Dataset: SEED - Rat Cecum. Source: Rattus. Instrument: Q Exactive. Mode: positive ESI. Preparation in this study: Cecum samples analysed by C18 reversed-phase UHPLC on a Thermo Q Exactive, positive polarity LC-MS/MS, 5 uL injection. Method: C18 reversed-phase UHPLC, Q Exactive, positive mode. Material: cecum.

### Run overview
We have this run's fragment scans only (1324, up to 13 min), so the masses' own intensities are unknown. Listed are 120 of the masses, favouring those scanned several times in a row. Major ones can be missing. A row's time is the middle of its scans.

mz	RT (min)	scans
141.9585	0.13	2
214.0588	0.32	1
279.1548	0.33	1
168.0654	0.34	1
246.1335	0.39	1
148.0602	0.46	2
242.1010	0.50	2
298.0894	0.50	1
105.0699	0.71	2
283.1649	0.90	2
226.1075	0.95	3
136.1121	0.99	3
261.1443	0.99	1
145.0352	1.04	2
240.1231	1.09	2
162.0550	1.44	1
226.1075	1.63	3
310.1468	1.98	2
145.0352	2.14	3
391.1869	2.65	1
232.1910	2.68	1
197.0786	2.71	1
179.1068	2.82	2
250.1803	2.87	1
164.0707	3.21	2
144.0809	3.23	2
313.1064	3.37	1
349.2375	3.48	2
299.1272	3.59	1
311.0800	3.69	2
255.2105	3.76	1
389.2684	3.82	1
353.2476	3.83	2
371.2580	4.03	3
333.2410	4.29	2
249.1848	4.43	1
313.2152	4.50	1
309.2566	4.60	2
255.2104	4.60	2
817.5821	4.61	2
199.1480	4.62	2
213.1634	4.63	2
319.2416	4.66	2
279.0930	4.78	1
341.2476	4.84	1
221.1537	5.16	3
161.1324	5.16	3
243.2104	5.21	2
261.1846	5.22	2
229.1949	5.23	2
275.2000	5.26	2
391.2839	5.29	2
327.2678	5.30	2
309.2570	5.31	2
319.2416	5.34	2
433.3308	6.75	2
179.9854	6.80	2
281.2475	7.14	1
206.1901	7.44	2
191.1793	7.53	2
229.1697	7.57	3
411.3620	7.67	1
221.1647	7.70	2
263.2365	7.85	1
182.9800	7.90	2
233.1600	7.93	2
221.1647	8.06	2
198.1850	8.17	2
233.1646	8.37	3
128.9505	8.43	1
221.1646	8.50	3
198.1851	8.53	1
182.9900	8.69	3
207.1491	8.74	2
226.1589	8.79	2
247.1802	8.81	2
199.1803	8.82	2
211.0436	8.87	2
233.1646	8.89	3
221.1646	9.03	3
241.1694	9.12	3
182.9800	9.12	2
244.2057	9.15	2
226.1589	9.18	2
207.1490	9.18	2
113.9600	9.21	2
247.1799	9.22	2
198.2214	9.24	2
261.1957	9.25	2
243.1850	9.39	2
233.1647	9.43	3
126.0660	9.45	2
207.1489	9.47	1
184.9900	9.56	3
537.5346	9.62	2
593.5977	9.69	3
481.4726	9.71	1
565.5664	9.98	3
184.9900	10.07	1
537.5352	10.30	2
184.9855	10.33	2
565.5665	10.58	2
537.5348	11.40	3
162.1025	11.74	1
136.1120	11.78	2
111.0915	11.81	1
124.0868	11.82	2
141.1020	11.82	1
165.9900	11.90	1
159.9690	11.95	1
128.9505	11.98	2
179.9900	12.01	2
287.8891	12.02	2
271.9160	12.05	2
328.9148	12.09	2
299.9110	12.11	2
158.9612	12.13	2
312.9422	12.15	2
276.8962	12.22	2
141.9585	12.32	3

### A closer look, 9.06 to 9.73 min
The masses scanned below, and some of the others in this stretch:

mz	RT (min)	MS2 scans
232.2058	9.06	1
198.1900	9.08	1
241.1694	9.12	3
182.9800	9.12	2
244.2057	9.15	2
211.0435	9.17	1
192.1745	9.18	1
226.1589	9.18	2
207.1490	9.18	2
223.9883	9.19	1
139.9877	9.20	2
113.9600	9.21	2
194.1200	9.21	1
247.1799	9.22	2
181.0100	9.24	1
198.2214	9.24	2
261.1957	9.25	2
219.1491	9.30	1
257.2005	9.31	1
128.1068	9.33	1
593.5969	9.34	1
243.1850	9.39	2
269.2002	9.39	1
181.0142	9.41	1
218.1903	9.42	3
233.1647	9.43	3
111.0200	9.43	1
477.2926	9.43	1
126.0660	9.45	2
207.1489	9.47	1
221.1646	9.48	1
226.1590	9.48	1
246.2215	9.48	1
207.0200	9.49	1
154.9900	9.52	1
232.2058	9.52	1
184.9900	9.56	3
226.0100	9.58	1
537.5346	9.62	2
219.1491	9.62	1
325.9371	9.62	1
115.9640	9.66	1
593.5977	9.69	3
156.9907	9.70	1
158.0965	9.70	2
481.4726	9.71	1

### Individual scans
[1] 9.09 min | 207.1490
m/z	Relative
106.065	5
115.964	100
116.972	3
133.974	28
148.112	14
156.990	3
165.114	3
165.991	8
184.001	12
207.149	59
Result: Tentative composition C12H19N2O+. Another ion of the same compound would help confirm this.

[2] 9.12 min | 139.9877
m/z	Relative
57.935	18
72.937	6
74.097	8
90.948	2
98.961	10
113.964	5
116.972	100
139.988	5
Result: Probably not a sample metabolite as such: nickel adduct ion, NiC4H6N2+.

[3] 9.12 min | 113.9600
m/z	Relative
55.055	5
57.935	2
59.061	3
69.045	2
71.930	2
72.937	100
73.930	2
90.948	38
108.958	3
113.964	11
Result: Likely inorganic or metal-containing ion.

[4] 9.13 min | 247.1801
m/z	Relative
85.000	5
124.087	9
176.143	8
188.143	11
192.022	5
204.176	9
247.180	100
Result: Composition C15H23N2O+; not identified further. A better scan would help confirm this.
Annotated peaks: 247.180 = C15H23N2O+ (precursor) | 204.176 = C14H22N+ (loss of HNCO) | 188.143 = C13H18N+ (loss of C2H5NO) | 176.143 = C12H18N+ (loss of C3H5NO)

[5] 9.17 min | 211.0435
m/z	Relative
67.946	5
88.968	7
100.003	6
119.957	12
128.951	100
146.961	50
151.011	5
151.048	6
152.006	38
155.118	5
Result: Likely inorganic or metal-containing ion.

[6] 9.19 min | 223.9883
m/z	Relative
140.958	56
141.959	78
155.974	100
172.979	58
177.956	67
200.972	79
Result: Likely inorganic or metal-containing ion.

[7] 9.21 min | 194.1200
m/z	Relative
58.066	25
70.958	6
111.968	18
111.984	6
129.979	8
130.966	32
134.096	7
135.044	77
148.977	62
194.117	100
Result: Likely formula C11H15NO2 ([M+H]+, ion C11H16NO2+).

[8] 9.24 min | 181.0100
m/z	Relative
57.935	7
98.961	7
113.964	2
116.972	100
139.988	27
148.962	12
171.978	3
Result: Likely inorganic or metal-containing ion.

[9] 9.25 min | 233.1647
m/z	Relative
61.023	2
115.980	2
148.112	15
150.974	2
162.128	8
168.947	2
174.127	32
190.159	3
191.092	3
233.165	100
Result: Likely formula C14H20N2O ([M+H]+, ion C14H21N2O+).
Annotated peaks: 233.165 = C14H21N2O+ (precursor) | 190.159 = C13H20N+ (loss of HNCO) | 174.127 = C12H16N+ (loss of C2H5NO) | 162.128 = C11H16N+ (loss of C3H5NO) | 148.112 = C10H14N+ (loss of C4H7NO)

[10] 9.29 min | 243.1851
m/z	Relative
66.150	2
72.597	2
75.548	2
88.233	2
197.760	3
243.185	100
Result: Tentative composition C16H23N2+. Another ion of the same compound would help confirm this.

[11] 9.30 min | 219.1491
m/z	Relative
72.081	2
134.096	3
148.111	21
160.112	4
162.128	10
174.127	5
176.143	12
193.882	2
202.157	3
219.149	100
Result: Likely formula C13H18N2O ([M+H]+, ion C13H19N2O+).
Annotated peaks: 219.149 = C13H19N2O+ (precursor) | 176.143 = C12H18N+ (loss of HNCO) | 174.127 = C12H16N+ (loss of CH3NO) | 162.128 = C11H16N+ (loss of C2H3NO) | 160.112 = C11H14N+ (loss of C2H5NO) | 148.111 = C10H14N+ (loss of C3H5NO) | 134.096 = C9H12N+ (loss of C4H7NO) | 72.081 = C4H10N+

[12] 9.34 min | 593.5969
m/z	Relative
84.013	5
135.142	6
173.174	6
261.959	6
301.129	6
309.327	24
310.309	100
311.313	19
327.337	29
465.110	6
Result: Composition C38H77N2O2+; not identified further.

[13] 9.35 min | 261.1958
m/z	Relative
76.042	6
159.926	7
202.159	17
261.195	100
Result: Likely formula C16H24N2O ([M+H]+, ion C16H25N2O+).
Annotated peaks: 261.195 = C16H25N2O+ (precursor) | 202.159 = C14H20N+ (loss of C2H5NO)

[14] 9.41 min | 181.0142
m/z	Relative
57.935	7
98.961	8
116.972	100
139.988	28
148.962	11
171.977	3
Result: Likely inorganic or metal-containing ion.

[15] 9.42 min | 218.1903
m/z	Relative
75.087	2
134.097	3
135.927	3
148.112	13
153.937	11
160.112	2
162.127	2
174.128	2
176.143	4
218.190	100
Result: Tentative composition C15H24N+.
Annotated peaks: 218.190 = C15H24N+ (precursor) | 176.143 = C12H18N+ (loss of C3H6) | 174.128 = C12H16N+ (loss of C3H8) | 162.127 = C11H16N+ (loss of C4H8) | 160.112 = C11H14N+ (loss of C4H10) | 148.112 = C10H14N+ (loss of C5H10) | 134.097 = C9H12N+ (loss of C6H12)
Candidates for C15H23N [M+H]+, with the chance of each: 0.21 3,5,5,8,8-pentamethyl-6,7-dihydronaphthalen-2-amine, Cc1cc2c(cc1N)C(C)(C)CCC2(C)C | 0.15 Myrmicarin 217, CCCc1c(CC)c2n3c1CCC3CCC2 | 0.64 none of these

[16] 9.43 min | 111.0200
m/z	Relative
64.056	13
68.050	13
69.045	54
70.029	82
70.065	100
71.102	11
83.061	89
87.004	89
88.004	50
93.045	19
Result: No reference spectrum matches. Formula: undetermined.

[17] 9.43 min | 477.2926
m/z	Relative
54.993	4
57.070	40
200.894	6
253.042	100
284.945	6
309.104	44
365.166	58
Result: Tentative composition C28H43FO3P+.
Annotated peaks: 57.070 = C4H9+
Candidates for C28H42FO3P [M+H]+, with the chance of each: 0.49 CC(C)(C)c1ccc(OP(=O)(F)Oc2ccc(C(C)(C)C)cc2C(C)(C)C)c(C(C)(C)C)c1 | 0.51 none of these

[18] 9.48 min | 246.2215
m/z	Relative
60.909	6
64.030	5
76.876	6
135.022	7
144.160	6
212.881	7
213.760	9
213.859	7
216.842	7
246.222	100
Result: Tentative composition C17H28N+. A better scan would help confirm this.

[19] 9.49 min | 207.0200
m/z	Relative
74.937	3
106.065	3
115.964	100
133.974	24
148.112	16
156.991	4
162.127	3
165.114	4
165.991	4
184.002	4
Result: Likely inorganic or metal-containing ion. A better scan would help confirm this.

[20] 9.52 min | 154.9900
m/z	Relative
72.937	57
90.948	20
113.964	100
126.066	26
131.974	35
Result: Likely inorganic or metal-containing ion.

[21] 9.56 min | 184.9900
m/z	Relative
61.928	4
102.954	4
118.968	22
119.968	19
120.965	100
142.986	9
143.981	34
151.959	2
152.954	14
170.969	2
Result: Likely inorganic or metal-containing ion.

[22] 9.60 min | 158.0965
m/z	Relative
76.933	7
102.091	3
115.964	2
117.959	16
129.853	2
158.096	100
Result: Likely inorganic or metal-containing ion. A better scan would help confirm this.

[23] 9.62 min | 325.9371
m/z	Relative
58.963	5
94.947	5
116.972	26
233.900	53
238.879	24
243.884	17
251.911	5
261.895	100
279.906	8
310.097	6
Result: Likely inorganic or metal-containing ion.

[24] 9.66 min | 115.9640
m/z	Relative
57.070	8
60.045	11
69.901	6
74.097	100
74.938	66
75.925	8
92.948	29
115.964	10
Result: Likely inorganic or metal-containing ion.

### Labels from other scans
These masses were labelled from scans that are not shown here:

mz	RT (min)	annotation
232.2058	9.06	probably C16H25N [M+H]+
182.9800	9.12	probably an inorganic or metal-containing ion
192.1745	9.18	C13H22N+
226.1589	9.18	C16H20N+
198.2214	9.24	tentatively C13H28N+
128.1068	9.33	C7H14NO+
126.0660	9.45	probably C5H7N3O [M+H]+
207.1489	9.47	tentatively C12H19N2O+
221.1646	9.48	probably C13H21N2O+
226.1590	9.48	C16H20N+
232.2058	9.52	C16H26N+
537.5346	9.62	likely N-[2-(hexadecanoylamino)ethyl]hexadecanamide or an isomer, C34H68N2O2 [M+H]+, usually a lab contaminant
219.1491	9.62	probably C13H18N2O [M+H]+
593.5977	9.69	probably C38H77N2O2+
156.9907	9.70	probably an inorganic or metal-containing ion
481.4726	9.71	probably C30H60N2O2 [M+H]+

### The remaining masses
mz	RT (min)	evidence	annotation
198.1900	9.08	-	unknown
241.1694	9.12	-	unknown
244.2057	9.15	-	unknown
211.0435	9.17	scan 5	probably an inorganic or metal-containing ion
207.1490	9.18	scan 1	tentatively C12H19N2O+
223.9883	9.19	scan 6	probably an inorganic or metal-containing ion
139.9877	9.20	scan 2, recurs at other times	probably a nickel adduct ion (perhaps background, or a peak's tail)
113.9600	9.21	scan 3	probably an inorganic or metal-containing ion
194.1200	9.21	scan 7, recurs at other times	probably C11H15NO2 [M+H]+ (perhaps background, or a peak's tail)
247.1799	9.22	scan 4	probably C15H23N2O+
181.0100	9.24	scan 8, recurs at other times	probably an inorganic or metal-containing ion (perhaps background, or a peak's tail)
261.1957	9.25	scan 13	probably C16H24N2O [M+H]+
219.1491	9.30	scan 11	probably C13H18N2O [M+H]+
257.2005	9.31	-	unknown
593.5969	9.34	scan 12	probably C38H77N2O2+
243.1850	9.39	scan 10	tentatively C16H23N2+
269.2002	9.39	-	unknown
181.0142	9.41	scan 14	probably an inorganic or metal-containing ion
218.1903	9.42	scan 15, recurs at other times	tentatively C15H24N+ (perhaps background, or a peak's tail)
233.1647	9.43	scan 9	probably C14H20N2O [M+H]+
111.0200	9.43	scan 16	unknown
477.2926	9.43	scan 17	tentatively C28H43FO3P+
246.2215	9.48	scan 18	tentatively C17H28N+
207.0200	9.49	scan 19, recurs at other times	probably an inorganic or metal-containing ion (perhaps background, or a peak's tail)
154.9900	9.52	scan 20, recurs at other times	probably an inorganic or metal-containing ion (perhaps background, or a peak's tail)
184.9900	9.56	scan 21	probably an inorganic or metal-containing ion
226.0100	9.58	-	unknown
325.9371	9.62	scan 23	probably an inorganic or metal-containing ion
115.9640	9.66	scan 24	probably an inorganic or metal-containing ion
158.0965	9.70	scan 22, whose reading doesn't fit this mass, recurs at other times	unknown (perhaps background, or a peak's tail)